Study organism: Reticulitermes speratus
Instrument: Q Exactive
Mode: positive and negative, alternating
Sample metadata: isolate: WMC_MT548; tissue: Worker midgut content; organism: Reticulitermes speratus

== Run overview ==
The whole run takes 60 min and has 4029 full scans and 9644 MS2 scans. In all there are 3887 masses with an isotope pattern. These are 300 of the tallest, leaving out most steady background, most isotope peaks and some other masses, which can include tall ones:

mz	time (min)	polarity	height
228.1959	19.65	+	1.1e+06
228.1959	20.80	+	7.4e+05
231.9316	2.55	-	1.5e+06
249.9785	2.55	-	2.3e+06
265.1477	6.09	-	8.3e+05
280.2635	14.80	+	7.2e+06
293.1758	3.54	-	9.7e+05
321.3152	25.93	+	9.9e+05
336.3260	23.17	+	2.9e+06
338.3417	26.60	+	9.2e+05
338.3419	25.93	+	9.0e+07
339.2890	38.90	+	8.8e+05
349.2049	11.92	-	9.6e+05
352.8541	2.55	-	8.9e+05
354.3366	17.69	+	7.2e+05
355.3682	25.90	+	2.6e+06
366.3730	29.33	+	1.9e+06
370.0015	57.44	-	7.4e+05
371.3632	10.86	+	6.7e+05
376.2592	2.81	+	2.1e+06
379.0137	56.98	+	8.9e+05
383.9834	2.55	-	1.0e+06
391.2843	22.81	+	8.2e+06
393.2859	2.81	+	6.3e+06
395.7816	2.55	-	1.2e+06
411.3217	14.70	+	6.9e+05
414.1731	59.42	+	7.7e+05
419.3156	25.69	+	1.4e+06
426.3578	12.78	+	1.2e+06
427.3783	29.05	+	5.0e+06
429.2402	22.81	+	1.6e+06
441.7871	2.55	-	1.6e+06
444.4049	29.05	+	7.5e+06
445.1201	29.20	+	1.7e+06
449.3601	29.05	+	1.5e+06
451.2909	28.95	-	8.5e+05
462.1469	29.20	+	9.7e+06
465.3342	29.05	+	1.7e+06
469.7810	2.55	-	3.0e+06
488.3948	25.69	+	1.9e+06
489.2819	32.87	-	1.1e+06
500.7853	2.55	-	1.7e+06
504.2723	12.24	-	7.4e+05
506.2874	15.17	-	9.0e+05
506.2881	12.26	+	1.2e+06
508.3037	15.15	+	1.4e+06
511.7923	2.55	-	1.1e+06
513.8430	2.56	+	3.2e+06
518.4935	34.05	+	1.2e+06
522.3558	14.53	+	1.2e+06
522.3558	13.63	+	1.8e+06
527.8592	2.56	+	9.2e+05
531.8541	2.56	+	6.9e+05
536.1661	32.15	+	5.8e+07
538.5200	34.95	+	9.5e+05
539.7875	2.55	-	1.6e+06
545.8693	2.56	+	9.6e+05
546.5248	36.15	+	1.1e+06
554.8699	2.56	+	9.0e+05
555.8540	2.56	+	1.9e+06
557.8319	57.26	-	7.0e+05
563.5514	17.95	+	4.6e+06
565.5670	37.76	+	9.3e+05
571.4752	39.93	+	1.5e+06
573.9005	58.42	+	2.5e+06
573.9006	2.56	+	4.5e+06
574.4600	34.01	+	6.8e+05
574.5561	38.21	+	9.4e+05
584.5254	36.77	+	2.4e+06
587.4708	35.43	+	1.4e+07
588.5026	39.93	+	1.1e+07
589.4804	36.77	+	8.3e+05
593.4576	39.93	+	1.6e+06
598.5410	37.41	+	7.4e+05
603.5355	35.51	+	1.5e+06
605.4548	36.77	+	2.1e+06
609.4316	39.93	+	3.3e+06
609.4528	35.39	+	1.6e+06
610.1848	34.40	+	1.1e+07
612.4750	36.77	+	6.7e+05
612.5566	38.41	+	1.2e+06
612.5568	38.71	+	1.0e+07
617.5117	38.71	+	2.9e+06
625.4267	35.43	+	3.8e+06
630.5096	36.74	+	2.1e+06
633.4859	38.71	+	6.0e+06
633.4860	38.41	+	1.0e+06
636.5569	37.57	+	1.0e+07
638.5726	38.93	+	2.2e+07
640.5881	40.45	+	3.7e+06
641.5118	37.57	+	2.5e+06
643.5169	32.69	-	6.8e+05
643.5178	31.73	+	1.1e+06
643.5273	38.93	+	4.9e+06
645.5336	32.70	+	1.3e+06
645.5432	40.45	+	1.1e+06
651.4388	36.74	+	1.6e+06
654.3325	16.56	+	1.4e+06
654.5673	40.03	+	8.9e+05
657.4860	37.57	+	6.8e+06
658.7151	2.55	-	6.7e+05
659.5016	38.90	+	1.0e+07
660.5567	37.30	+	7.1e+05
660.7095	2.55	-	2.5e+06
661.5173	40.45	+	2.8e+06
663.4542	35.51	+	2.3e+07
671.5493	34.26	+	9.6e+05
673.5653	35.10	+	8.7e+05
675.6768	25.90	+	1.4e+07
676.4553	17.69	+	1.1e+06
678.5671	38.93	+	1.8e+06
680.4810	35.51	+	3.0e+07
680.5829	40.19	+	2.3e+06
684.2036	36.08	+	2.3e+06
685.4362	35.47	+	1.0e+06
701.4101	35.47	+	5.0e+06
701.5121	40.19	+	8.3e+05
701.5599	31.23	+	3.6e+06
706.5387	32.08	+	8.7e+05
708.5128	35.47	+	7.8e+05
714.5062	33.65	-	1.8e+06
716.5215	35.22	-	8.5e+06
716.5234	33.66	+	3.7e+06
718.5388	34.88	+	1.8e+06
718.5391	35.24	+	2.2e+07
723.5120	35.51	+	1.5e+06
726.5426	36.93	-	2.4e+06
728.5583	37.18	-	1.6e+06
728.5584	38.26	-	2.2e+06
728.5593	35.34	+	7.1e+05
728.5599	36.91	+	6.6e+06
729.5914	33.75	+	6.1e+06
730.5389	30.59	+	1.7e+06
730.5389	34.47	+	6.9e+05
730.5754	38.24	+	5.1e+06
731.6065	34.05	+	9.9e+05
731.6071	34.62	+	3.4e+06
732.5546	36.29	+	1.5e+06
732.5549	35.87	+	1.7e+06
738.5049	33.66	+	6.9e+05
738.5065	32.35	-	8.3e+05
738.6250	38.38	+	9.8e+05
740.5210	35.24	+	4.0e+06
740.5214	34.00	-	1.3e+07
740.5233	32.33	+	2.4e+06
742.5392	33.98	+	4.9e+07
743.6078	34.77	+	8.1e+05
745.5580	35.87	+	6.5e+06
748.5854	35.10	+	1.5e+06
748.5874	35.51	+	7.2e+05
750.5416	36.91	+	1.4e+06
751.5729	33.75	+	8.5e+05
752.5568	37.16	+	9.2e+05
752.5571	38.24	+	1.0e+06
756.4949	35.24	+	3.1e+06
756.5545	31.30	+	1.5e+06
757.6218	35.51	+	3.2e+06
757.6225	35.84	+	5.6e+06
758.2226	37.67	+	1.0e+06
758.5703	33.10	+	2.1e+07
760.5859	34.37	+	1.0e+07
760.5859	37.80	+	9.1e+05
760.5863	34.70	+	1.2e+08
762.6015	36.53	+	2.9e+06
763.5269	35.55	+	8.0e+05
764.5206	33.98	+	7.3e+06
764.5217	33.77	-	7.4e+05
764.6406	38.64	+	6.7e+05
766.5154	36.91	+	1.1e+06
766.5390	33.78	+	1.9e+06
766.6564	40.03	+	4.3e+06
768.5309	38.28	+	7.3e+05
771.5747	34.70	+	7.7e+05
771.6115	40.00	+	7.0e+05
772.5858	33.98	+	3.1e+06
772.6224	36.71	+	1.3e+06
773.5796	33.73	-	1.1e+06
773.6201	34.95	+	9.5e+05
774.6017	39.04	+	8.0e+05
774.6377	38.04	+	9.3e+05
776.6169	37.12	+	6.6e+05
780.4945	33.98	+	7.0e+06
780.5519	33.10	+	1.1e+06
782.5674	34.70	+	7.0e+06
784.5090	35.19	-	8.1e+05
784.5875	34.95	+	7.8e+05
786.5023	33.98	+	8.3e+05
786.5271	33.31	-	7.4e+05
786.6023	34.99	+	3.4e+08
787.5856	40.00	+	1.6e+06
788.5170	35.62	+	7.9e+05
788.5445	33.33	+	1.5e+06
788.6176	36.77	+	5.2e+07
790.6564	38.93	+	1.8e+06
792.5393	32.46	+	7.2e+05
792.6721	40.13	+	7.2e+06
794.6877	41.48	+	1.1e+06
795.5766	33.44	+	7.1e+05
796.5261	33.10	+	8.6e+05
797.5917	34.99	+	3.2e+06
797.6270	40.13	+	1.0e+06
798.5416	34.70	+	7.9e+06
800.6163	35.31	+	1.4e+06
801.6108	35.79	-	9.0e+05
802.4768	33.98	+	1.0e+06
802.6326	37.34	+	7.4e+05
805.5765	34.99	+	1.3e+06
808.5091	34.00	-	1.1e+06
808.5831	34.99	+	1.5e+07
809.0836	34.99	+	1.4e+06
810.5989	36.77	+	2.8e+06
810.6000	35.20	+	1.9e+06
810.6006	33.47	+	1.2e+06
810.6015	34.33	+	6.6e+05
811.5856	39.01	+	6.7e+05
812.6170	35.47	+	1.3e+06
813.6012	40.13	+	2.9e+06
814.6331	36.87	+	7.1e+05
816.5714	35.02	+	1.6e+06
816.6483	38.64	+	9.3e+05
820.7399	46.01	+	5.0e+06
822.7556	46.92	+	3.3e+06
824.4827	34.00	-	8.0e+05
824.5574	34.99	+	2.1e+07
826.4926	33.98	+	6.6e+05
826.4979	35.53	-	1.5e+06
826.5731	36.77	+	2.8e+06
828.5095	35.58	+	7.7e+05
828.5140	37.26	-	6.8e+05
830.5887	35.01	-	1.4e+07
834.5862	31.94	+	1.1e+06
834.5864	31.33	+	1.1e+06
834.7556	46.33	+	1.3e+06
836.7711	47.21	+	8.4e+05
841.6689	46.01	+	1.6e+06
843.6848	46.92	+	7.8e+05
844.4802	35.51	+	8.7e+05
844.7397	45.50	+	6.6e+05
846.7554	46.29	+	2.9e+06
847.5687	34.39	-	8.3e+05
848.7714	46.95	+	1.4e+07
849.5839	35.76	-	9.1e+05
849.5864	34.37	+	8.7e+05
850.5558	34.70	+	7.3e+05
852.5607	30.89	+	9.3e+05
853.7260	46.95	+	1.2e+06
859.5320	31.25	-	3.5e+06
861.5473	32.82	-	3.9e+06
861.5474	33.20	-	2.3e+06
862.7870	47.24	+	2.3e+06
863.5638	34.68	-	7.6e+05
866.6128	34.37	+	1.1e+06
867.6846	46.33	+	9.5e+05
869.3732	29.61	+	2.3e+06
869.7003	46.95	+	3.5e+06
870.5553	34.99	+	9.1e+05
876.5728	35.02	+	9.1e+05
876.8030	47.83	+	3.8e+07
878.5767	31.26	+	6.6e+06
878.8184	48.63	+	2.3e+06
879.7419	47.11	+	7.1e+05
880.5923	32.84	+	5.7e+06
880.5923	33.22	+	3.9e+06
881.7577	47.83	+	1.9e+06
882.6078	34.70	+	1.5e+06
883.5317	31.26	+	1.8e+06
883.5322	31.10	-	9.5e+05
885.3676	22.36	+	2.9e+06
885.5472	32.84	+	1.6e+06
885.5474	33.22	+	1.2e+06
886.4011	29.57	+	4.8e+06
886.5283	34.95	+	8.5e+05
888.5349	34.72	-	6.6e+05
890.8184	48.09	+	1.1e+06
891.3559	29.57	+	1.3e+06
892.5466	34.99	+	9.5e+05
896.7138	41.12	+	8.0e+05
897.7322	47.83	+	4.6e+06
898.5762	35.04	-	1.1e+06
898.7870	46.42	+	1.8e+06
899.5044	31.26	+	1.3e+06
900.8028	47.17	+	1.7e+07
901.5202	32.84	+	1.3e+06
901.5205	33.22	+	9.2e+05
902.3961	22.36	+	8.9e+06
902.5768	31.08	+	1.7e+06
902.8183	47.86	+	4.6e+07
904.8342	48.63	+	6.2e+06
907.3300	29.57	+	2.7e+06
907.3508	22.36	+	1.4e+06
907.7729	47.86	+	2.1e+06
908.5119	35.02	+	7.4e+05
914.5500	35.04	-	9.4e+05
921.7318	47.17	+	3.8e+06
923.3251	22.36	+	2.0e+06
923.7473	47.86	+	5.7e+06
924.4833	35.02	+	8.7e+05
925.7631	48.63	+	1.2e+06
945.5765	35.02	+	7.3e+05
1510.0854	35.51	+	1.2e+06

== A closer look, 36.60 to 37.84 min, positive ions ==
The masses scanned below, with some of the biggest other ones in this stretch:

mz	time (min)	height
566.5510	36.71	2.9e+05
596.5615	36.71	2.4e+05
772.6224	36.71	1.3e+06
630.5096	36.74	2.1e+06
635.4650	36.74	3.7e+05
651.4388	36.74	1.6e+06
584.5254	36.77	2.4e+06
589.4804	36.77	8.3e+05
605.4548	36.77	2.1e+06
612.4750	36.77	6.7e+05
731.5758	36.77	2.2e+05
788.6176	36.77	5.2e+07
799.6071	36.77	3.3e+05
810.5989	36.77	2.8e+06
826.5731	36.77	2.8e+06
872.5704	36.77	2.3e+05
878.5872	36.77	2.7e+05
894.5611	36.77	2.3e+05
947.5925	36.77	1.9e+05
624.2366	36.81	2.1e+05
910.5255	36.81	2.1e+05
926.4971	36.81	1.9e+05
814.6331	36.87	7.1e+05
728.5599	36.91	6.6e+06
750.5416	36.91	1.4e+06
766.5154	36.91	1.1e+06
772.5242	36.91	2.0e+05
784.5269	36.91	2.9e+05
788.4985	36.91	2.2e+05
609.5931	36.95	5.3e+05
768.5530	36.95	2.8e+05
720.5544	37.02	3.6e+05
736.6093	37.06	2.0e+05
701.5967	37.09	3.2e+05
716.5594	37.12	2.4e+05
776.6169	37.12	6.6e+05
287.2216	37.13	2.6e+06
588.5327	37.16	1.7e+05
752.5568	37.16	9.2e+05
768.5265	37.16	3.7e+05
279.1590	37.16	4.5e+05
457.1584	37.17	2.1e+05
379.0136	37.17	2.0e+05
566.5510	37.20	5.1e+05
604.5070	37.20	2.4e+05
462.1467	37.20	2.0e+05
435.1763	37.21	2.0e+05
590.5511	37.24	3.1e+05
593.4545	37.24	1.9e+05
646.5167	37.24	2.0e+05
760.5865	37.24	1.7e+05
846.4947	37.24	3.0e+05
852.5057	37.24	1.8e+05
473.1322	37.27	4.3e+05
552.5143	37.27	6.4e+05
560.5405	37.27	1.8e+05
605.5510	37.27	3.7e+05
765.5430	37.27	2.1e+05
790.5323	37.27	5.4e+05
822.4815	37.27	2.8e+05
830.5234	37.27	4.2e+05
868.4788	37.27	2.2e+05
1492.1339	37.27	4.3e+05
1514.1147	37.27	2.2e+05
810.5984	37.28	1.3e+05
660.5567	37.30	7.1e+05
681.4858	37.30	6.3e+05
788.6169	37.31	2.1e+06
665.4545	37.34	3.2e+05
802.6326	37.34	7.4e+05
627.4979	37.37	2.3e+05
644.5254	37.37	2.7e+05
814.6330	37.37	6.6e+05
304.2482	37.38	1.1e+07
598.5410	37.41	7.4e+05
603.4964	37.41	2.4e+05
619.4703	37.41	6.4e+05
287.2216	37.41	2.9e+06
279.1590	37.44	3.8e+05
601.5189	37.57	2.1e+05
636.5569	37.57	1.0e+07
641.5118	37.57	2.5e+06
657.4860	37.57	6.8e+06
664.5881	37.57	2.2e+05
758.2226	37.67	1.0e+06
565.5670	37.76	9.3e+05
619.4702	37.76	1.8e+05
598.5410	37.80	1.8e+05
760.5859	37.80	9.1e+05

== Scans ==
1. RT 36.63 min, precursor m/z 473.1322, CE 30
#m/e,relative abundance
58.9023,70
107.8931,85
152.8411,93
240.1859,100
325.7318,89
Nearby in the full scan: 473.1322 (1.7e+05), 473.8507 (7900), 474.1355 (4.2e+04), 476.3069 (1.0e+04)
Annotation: Ion formula C21H26KN2O8+; adduct and structure open. Another ion of the same compound would help confirm this. Some main peaks are unassigned, so the spectrum may be mixed.

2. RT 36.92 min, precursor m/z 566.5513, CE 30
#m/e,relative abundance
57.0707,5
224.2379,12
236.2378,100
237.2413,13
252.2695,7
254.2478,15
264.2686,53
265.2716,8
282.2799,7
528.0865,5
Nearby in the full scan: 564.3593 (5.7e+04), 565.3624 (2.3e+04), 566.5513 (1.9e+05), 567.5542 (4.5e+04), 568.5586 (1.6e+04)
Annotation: Level 3: Cer 36:1;O2 | C36H71NO3 | [M+H]+.
Peak assignments: 57.0707 = C4H9+; 224.2379 = C15H30N+; 236.2378 = C16H30N+; 252.2695 = C17H34N+; 254.2478 = C16H32NO+; 264.2686 = C18H34N+; 282.2799 = C18H36NO+

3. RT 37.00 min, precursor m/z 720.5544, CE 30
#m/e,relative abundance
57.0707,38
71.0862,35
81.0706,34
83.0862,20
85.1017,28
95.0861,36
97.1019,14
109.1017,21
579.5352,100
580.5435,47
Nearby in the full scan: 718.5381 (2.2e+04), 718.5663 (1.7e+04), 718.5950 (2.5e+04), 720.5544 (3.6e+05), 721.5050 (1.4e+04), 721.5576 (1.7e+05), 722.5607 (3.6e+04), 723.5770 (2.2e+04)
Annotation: [M+H]+ of PE 34:0, C39H78NO8P (rule-based lipid annotation).
Peak assignments: 57.0707 = C4H9+; 71.0862 = C5H11+; 81.0706 = C6H9+; 83.0862 = C6H11+; 85.1017 = C6H13+; 95.0861 = C7H11+; 97.1019 = C7H13+; 109.1017 = C8H13+; 579.5352 = C37H71O4+

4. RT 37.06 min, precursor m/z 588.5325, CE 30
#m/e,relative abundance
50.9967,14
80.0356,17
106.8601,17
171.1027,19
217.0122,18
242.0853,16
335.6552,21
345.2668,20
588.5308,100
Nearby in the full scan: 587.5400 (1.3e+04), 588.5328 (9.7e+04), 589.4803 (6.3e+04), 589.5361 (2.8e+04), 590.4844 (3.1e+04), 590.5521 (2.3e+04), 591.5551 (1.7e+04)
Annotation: Comes out with scan 2, and the two masses fit one molecule, C36H71NO3, as [M+H]+ there and [M+Na]+ here. That would make the ion C36H71NNaO3+.

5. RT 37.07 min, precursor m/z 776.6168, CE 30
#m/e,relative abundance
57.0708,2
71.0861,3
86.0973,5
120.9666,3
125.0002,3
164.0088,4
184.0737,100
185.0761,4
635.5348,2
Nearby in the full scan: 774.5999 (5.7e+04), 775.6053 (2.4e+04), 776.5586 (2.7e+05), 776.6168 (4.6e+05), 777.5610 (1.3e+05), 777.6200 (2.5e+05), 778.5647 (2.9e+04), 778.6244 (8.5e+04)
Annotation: phosphatidylcholine; PC 35:0; C43H86NO8P; [M+H]+. Only the total of carbons and double bonds is known.
Peak assignments: 86.0973 = C5H12N+; 184.0737 = C5H15NO4P+

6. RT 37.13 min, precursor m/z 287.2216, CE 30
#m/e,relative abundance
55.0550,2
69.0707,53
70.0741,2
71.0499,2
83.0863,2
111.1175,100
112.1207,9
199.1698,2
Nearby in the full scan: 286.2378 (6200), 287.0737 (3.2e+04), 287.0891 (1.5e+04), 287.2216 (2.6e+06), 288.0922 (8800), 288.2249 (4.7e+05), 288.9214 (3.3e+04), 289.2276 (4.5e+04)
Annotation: Neutral formula C16H30O4 ([M+H]+); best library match 2,2,4-Trimethyl-1,3-pentadienol diisobutyrate, SMILES CC(C)C(=O)OCC(C)(C)C(OC(=O)C(C)C)C(C)C. Compound class: Organic acids and derivatives > Carboxylic acids and derivatives.
Peak assignments: 55.0550 = C4H7+; 69.0707 = C5H9+; 71.0499 = C4H7O+ (*C(=O)C(C)C); 111.1175 = C8H15+

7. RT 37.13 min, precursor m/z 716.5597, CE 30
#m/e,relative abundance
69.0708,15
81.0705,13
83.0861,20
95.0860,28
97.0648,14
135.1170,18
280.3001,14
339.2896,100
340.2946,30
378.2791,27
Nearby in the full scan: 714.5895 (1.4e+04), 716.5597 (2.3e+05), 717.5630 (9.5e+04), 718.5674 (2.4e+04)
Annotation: Ion formula C40H79NO7P+; adduct and structure open. Confidence 1.00. Class: Glycerophospholipids.
Peak assignments: 69.0708 = C5H9+; 81.0705 = C6H9+; 83.0861 = C6H11+; 95.0860 = C7H11+; 97.0648 = C6H9O+; 135.1170 = C10H15+; 280.3001 = C19H38N+; 339.2896 = C21H39O3+; 378.2791 = C26H36NO+

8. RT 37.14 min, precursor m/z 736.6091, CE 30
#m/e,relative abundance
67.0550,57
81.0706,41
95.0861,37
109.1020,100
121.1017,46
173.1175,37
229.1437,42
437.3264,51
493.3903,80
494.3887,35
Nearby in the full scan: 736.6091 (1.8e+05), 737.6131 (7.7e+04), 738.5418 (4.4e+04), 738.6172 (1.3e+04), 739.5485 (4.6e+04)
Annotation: Best ion formula, uncertain: C44H82NO7+. Confidence 0.57.
Peak assignments: 67.0550 = C5H7+; 81.0706 = C6H9+; 95.0861 = C7H11+; 109.1020 = C8H13+; 121.1017 = C9H13+; 173.1175 = C9H17O3+; 229.1437 = C12H21O4+; 437.3264 = C26H45O5+; 493.3903 = C30H53O5+

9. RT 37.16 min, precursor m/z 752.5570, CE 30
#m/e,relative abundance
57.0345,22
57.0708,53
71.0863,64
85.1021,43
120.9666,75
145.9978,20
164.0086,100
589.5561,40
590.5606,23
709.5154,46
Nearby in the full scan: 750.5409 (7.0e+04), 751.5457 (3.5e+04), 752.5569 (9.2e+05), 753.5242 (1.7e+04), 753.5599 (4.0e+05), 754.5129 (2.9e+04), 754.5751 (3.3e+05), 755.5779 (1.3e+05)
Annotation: Likely formula C41H80NO7P ([M+Na]+, ion C41H80NNaO7P+). Confidence 0.71. Class: Glycerophospholipids.
Peak assignments: 57.0345 = C3H5O+; 57.0708 = C4H9+; 71.0863 = C5H11+; 85.1021 = C6H13+; 145.9978 = C2H6NNaO3P+; 164.0086 = C2H8NNaO4P+; 709.5154 = C39H75NaO7P+ (loss of C2H5N)

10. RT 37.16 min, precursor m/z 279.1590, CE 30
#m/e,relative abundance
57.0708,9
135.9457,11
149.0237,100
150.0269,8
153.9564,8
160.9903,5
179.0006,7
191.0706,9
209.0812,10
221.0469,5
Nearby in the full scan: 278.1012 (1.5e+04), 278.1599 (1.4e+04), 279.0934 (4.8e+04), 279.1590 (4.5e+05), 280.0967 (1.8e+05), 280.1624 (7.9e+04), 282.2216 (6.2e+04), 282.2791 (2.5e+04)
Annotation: Likely formula C16H22O4 ([M+H]+, ion C16H23O4+). Confidence 1.00. Class: Benzene and substituted derivatives.
Peak assignments: 57.0708 = C4H9+; 149.0237 = C8H5O3+; 191.0706 = C11H11O3+ (loss of C5H12O); 209.0812 = C11H13O4+ (loss of C5H10)

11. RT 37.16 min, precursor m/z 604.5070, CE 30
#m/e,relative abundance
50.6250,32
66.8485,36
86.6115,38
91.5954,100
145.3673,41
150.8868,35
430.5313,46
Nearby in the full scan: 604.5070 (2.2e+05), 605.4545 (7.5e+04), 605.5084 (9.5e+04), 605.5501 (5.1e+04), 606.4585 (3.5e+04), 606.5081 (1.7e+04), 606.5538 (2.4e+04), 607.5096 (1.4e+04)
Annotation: This mass peaks at the same time as that of scan 2, and together they fit one molecule, C36H71NO3, as [M+H]+ there and [M+K]+ here. That would make the ion C36H71KNO3+.

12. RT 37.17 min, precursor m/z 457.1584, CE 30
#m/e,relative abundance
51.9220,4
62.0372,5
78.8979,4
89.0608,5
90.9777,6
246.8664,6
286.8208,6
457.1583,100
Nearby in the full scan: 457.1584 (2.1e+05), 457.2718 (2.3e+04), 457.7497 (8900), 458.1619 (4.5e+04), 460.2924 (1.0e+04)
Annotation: Best ion formula, uncertain: C21H26N2NaO8+. Another ion of the same compound would help confirm this.

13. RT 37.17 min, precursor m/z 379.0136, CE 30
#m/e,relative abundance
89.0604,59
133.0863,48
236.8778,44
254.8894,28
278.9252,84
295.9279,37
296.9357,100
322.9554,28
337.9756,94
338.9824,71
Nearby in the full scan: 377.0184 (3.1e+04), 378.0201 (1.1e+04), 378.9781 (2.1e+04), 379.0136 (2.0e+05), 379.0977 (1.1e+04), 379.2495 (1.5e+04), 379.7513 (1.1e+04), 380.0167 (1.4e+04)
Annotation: Reads as inorganic or metal-containing ion. Confidence 0.80.

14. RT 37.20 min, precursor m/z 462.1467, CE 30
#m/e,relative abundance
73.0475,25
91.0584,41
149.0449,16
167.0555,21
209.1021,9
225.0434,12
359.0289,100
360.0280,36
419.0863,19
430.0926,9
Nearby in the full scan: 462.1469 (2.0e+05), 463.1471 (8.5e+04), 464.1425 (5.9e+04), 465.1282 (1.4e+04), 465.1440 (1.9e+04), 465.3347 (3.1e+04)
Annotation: Reads as siloxane background ion. Confidence 0.95.

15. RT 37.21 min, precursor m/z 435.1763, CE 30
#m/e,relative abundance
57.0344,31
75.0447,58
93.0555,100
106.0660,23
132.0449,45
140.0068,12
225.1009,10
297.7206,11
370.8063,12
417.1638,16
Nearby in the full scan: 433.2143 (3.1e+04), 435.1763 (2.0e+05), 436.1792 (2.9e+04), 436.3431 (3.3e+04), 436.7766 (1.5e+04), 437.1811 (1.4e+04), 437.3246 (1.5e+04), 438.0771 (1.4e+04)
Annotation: Best ion formula, uncertain: C21H27N2O8+. Confidence 0.63.
Structure candidates for C21H26N2O8 [M+H]+, most likely first: O=C(Nc1ccc(Cc2ccc(NC(=O)OCC(O)CO)cc2)cc1)OCC(O)CO (in silico), p=18%; none of these, p=82%
Peak assignments: 57.0344 = C3H5O+; 75.0447 = C3H7O2+; 93.0555 = C3H9O3+; 106.0660 = C7H8N+; 132.0449 = C8H6NO+; 225.1009 = C11H15NO4+•

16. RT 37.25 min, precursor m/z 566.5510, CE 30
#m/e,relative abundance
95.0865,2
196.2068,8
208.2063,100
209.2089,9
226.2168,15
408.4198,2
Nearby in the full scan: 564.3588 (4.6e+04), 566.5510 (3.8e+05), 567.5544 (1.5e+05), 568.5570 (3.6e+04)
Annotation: Tentatively the lipid Cer 36:1;O2 (C36H71NO3, [M+H]+). Confidence 0.63.
Peak assignments: 196.2068 = C13H26N+; 208.2063 = C14H26N+; 226.2168 = C14H28NO+

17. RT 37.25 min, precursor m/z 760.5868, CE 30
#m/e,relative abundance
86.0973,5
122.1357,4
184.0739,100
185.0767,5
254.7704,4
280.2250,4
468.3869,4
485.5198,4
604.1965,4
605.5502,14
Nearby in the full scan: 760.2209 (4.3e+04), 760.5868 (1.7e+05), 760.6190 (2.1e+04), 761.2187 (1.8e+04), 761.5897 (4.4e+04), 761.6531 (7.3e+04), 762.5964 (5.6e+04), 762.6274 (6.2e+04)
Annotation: Lipid: PC 34:1 (C42H82NO8P, [M+H]+).
Peak assignments: 86.0973 = C5H12N+; 184.0739 = C5H15NO4P+; 605.5502 = C39H73O4+

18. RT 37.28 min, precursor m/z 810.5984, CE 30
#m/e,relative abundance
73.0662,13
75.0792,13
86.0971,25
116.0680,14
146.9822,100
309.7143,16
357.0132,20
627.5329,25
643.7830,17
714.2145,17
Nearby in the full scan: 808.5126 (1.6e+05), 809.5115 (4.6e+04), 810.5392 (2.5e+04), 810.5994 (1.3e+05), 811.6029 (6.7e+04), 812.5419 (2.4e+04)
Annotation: [M+Na]+ of PC 36:1, C44H86NO8P. Another ion of the same compound would help confirm this. Confidence 0.90.
Peak assignments: 86.0971 = C5H12N+; 146.9822 = C2H5NaO4P+; 627.5329 = C39H72NaO4+

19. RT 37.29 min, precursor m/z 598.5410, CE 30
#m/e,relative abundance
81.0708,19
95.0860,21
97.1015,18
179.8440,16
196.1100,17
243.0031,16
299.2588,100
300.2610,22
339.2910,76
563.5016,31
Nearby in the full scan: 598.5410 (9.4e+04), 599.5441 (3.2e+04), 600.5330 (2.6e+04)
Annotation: [M+NH4]+ of DG 15:0_18:1, C36H68O5 (rule-based lipid annotation). Chain lengths come from the fragments; sn-positions and double-bond positions are open.
Peak assignments: 81.0708 = C6H9+; 95.0860 = C7H11+; 97.1015 = C7H13+; 196.1100 = C11H16O3+•; 299.2588 = C18H35O3+; 339.2910 = C21H39O3+

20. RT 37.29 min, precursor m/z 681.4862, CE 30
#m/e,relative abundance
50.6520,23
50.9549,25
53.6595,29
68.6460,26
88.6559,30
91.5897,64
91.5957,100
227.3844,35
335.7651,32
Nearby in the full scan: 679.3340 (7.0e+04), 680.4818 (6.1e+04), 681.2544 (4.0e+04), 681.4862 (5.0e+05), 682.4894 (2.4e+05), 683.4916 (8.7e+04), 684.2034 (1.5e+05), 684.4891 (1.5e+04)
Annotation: Ion formula C41H70KO5+; adduct and structure open. Another ion of the same compound would help confirm this. Some main peaks are unassigned, so the spectrum may be mixed.

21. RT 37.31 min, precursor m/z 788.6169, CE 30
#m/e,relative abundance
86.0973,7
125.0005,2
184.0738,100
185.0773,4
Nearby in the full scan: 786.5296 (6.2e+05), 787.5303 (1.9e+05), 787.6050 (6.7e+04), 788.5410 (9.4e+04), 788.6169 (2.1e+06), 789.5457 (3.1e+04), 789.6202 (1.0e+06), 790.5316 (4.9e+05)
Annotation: [M+H]+ of PC 36:1, C44H86NO8P (rule-based lipid annotation).
Peak assignments: 86.0973 = C5H12N+; 184.0738 = C5H15NO4P+

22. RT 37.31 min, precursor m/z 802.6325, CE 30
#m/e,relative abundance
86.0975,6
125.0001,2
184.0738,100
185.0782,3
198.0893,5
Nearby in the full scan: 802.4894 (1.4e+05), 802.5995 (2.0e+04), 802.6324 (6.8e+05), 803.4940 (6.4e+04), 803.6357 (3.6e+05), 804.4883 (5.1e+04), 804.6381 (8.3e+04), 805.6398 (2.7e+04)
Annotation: PC 37:1, C45H88NO8P, [M+H]+; phosphatidylcholine by its class-specific fragments.
Peak assignments: 86.0975 = C5H12N+; 184.0738 = C5H15NO4P+; 198.0893 = C6H17NO4P+

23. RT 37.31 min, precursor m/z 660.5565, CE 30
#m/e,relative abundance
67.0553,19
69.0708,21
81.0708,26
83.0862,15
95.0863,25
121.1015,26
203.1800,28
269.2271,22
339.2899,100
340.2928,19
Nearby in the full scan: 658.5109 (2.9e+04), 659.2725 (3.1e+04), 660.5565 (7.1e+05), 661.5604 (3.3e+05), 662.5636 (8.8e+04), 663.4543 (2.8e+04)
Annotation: Likely formula C41H70O5 ([M+NH4]+, ion C41H74NO5+). Confidence 0.99. Class: Glycerolipids.
Peak assignments: 67.0553 = C5H7+; 69.0708 = C5H9+; 81.0708 = C6H9+; 83.0862 = C6H11+; 95.0863 = C7H11+; 121.1015 = C9H13+; 203.1800 = C15H23+; 269.2271 = C20H29+; 339.2899 = C21H39O3+

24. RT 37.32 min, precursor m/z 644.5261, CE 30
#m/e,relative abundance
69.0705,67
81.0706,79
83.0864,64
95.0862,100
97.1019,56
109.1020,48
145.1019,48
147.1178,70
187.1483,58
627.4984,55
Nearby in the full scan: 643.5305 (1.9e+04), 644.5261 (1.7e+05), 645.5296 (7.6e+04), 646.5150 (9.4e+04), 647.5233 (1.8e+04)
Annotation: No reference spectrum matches. No confident formula.

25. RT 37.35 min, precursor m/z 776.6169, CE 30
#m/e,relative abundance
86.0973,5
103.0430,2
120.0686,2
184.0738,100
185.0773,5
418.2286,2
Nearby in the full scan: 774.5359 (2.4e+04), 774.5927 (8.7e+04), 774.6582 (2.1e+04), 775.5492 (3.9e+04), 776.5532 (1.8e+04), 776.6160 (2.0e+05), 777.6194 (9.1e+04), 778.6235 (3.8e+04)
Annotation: Level 3: PC 35:0 | C43H86NO8P | [M+H]+.
Peak assignments: 86.0973 = C5H12N+; 184.0738 = C5H15NO4P+

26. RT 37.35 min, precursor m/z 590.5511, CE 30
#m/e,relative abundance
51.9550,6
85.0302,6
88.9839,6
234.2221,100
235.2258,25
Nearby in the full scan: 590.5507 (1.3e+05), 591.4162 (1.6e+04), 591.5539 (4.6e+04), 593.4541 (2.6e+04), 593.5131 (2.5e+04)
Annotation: Tentatively the lipid Cer 38:3;O2 (C38H71NO3, [M+H]+). Confidence 0.64.
Peak assignments: 234.2221 = C16H28N+

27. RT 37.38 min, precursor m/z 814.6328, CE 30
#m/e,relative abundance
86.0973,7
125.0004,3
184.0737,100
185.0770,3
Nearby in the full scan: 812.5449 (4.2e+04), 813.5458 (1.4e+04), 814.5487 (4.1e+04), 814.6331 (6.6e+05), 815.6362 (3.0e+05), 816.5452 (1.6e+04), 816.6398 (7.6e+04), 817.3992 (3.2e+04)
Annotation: Fragments are those of a phosphatidylcholine. Mass fits PC 38:2, C46H88NO8P, as [M+H]+.
Peak assignments: 86.0973 = C5H12N+; 184.0737 = C5H15NO4P+

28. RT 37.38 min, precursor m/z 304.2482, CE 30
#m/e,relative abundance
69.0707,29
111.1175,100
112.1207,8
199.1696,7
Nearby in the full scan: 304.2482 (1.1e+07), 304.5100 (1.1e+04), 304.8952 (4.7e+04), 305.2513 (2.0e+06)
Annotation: [M+NH4]+ of C16H30O4, probably 2,2,4-Trimethyl-1,3-pentadienol diisobutyrate, CC(C)C(=O)OCC(C)(C)C(OC(=O)C(C)C)C(C)C. Confidence 0.87. Class: Carboxylic acids and derivatives.
Structure candidates for C16H30O4 [M+NH4]+, most likely first: 2,2,4-Trimethyl-1,3-pentadienol diisobutyrate, CC(C)C(=O)OCC(C)(C)C(OC(=O)C(C)C)C(C)C, p=87%; (3-butanoyloxy-2,2,4-trimethylpentyl) butanoate, CCCC(=O)OCC(C)(C)C(OC(=O)CCC)C(C)C, p=4%; none of these, p=9%
Peak assignments: 69.0707 = C5H9+; 111.1175 = C8H15+; 199.1696 = C12H23O2+

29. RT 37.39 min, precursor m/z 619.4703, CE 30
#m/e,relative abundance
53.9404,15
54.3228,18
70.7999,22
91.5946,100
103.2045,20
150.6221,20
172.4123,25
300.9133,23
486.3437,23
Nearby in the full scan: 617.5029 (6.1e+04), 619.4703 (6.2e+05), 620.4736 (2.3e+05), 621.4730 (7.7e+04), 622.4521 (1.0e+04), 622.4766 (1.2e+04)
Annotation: Elutes with scan 19, and together they fit one molecule, C36H68O5, as [M+NH4]+ there and [M+K]+ here. That would make the ion C36H68KO5+.

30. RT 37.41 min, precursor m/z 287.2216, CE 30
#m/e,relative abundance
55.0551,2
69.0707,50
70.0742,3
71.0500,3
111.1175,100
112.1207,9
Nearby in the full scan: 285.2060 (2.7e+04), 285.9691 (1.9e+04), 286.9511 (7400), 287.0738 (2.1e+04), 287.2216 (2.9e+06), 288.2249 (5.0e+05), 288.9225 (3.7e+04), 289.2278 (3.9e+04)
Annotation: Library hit: 2,2,4-Trimethyl-1,3-pentadienol diisobutyrate; C16H30O4; [M+H]+; CC(C)C(=O)OCC(C)(C)C(OC(=O)C(C)C)C(C)C. Class: Organic acids and derivatives > Carboxylic acids and derivatives.
Peak assignments: 55.0551 = C4H7+; 69.0707 = C5H9+; 71.0500 = C4H7O+ (*C(=O)C(C)C); 111.1175 = C8H15+

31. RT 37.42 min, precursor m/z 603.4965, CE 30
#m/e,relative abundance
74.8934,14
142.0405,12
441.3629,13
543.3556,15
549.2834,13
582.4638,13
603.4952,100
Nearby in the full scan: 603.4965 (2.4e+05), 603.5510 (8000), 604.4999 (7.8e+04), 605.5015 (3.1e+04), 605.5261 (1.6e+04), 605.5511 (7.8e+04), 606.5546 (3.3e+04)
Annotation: Comes out with scan 19, and the two masses fit one molecule, C36H68O5, as [M+NH4]+ there and [M+Na]+ here. The ion is then C36H68NaO5+.

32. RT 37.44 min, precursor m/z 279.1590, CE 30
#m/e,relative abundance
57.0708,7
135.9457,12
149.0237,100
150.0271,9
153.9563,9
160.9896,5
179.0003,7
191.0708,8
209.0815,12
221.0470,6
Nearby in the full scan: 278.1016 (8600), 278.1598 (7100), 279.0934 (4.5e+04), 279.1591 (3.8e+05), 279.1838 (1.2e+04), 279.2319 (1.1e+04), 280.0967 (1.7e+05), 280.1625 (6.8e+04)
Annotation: Likely formula C16H22O4 ([M+H]+, ion C16H23O4+). Confidence 1.00. Class: Benzene and substituted derivatives.
Peak assignments: 57.0708 = C4H9+; 149.0237 = C8H5O3+; 191.0708 = C11H11O3+ (loss of C5H12O); 209.0815 = C11H13O4+ (loss of C5H10)

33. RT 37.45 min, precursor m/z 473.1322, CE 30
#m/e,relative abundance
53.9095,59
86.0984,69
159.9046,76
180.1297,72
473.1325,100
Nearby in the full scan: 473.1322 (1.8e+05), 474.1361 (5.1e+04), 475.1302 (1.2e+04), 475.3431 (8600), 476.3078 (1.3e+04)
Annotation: Best ion formula, uncertain: C21H26KN2O8+. Another ion of the same compound would help confirm this. Some main peaks are unassigned, so the spectrum may be mixed.

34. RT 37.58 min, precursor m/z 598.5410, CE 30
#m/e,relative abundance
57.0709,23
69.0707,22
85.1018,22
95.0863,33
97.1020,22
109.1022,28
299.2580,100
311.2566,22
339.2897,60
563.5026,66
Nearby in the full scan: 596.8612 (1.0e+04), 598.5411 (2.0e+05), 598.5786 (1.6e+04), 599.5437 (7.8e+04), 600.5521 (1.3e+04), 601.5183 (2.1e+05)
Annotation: Ion formula C36H72NO5+; adduct and structure open. Confidence 1.00. Class: Glycerolipids.
Peak assignments: 57.0709 = C4H9+; 69.0707 = C5H9+; 85.1018 = C6H13+; 95.0863 = C7H11+; 97.1020 = C7H13+; 109.1022 = C8H13+; 299.2580 = C18H35O3+; 339.2897 = C21H39O3+

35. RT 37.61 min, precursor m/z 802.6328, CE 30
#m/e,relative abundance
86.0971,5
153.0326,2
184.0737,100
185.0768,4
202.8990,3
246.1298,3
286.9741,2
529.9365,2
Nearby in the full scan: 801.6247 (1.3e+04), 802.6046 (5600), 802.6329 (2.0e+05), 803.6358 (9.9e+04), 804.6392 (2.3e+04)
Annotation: phosphatidylcholine; PC 37:1; C45H88NO8P; [M+H]+.
Peak assignments: 86.0971 = C5H12N+; 184.0737 = C5H15NO4P+

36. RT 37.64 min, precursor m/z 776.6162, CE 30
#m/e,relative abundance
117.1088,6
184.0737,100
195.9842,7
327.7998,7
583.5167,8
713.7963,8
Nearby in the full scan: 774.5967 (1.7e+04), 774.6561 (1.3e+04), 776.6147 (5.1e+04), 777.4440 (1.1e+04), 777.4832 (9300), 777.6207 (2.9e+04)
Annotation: PC 35:0, C43H86NO8P, [M+H]+; phosphatidylcholine by its class-specific fragments.
Peak assignments: 184.0737 = C5H15NO4P+

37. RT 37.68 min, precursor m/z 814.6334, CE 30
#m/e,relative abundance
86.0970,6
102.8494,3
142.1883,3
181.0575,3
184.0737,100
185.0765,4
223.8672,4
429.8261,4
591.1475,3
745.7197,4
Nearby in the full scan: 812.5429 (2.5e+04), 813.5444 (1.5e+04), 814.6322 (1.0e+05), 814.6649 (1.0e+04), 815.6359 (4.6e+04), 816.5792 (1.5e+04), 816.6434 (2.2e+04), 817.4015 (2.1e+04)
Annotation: PC 38:2, C46H88NO8P, [M+H]+; phosphatidylcholine by its class-specific fragments. Only the total of carbons and double bonds is known.
Peak assignments: 86.0970 = C5H12N+; 184.0737 = C5H15NO4P+

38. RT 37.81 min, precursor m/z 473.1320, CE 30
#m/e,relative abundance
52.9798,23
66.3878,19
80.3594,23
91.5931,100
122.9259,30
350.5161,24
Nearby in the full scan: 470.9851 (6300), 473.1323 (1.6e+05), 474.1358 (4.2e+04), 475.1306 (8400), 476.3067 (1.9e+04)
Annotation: Best ion formula, uncertain: C21H26KN2O8+. Another ion of the same compound would help confirm this. Some main peaks are unassigned, so the spectrum may be mixed.

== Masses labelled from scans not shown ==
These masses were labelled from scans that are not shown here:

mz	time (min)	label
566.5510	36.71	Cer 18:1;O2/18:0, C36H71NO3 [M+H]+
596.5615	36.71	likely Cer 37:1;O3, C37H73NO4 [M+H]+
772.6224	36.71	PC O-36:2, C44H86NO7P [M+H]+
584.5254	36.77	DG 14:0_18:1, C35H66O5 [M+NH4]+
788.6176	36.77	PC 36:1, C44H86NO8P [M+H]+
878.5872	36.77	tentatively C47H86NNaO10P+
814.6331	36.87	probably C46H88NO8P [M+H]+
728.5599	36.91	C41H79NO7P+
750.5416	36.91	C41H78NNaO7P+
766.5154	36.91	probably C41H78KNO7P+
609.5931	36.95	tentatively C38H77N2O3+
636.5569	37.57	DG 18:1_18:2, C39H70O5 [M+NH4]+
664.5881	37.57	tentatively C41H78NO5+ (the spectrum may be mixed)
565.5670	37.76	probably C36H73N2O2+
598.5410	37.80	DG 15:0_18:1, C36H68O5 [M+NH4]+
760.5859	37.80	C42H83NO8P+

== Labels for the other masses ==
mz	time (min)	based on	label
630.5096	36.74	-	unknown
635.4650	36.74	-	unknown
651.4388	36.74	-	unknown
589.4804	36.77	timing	probably [M+Na]+ of the molecule that gives 584.5254 (DG 14:0_18:1)
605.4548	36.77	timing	probably [M+K]+ of the molecule that gives 584.5254 (DG 14:0_18:1)
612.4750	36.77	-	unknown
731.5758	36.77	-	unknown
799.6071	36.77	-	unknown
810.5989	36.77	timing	probably [M+Na]+ of the molecule that gives 788.6176 (PC 36:1)
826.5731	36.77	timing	probably [M+K]+ of the molecule that gives 788.6176 (PC 36:1)
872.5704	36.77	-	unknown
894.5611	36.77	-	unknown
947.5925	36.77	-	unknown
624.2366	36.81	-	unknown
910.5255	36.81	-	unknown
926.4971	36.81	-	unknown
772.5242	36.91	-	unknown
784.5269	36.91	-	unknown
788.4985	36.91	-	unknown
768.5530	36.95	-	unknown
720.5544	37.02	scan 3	PE 34:0, C39H78NO8P [M+H]+
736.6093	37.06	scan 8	tentatively C44H82NO7+
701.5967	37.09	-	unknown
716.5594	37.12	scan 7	C40H79NO7P+
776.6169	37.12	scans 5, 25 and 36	PC 35:0, C43H86NO8P [M+H]+
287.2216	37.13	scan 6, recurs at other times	putatively 2,2,4-Trimethyl-1,3-pentadienol diisobutyrate, C16H30O4 [M+H]+, usually a lab contaminant (perhaps background, or a peak's tail)
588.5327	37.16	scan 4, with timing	probably [M+Na]+ of the molecule that gives 566.5510 (Cer 36:1;O2)
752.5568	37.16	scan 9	probably C41H80NO7P [M+Na]+
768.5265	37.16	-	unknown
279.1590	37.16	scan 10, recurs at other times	probably C16H22O4 [M+H]+ (perhaps background, or a peak's tail)
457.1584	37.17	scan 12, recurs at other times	tentatively C21H26N2NaO8+ (perhaps background, or a peak's tail)
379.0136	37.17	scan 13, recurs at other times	probably an inorganic or metal-containing ion (perhaps background, or a peak's tail)
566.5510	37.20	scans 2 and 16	Cer 36:1;O2, C36H71NO3 [M+H]+
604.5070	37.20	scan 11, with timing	probably [M+K]+ of the molecule that gives 566.5510 (Cer 36:1;O2)
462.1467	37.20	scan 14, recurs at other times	probably a siloxane background ion (perhaps background, or a peak's tail)
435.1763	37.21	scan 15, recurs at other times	tentatively C21H27N2O8+ (perhaps background, or a peak's tail)
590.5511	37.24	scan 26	tentatively Cer 38:3;O2, C38H71NO3 [M+H]+
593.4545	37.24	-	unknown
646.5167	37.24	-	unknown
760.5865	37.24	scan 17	PC 34:1, C42H82NO8P [M+H]+
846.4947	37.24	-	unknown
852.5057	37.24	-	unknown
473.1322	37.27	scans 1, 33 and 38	probably C21H26KN2O8+ (the spectrum may be mixed)
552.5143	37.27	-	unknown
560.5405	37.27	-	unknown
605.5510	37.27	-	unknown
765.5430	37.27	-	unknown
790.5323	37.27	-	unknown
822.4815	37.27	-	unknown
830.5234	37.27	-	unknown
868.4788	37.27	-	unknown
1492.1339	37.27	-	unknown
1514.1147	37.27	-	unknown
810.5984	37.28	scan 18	likely PC 36:1, C44H86NO8P [M+Na]+
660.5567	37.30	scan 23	probably C41H70O5 [M+NH4]+
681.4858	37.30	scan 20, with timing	probably [M+K]+ of the molecule that gives 660.5567 (C41H70O5)
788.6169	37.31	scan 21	PC 36:1, C44H86NO8P [M+H]+
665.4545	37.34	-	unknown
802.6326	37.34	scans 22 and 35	PC 37:1, C45H88NO8P [M+H]+
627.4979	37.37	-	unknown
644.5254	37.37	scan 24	unknown
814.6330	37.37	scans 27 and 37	PC 38:2, C46H88NO8P [M+H]+
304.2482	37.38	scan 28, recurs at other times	likely 2,2,4-Trimethyl-1,3-pentadienol diisobutyrate, C16H30O4 [M+NH4]+, usually a lab contaminant (perhaps background, or a peak's tail)
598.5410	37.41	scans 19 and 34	DG 15:0_18:1, C36H68O5 [M+NH4]+
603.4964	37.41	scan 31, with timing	probably [M+Na]+ of the molecule that gives 598.5410 (DG 15:0_18:1)
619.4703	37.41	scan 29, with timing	probably [M+K]+ of the molecule that gives 598.5410 (DG 15:0_18:1)
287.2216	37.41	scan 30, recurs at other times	putatively 2,2,4-Trimethyl-1,3-pentadienol diisobutyrate, C16H30O4 [M+H]+, usually a lab contaminant (perhaps background, or a peak's tail)
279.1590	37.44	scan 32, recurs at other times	probably C16H22O4 [M+H]+ (perhaps background, or a peak's tail)
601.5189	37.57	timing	probably [M+H-H2O]+ of the molecule that gives 636.5569 (DG 18:1_18:2)
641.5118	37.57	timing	probably [M+Na]+ of the molecule that gives 636.5569 (DG 18:1_18:2)
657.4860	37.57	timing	probably [M+K]+ of the molecule that gives 636.5569 (DG 18:1_18:2)
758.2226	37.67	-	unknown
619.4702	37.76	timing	probably [M+K]+ of the molecule that gives 598.5410 (DG 15:0_18:1)

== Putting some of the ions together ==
- At 36.77 min, 3 masses probably come from one molecule, PC 36:1 (C44H86NO8P): 788.6176 [M+H]+, 810.5989 [M+Na]+ and 826.5731 [M+K]+.
- At 36.77 min, 3 masses probably come from one molecule, DG 14:0_18:1 (C35H66O5): 584.5254 [M+NH4]+, 589.4804 [M+Na]+ and 605.4548 [M+K]+.
- At 37.20 min, 3 masses probably come from one molecule, Cer 36:1;O2 (C36H71NO3): 566.5510 [M+H]+, 588.5327 [M+Na]+ and 604.5070 [M+K]+.
- At 37.30 min, 2 masses probably come from one molecule, C41H70O5: 660.5567 [M+NH4]+ and 681.4858 [M+K]+.
- At 37.41 min, 3 masses probably come from one molecule, DG 15:0_18:1 (C36H68O5): 598.5410 [M+NH4]+, 603.4964 [M+Na]+ and 619.4703 [M+K]+.
- At 37.57 min, 4 masses probably come from one molecule, DG 18:1_18:2 (C39H70O5): 636.5569 [M+NH4]+, 641.5118 [M+Na]+, 657.4860 [M+K]+ and 601.5189 [M+H-H2O]+.
- At 37.80 min, 2 masses probably come from one molecule, DG 15:0_18:1 (C36H68O5): 598.5410 [M+NH4]+ and 619.4702 [M+K]+.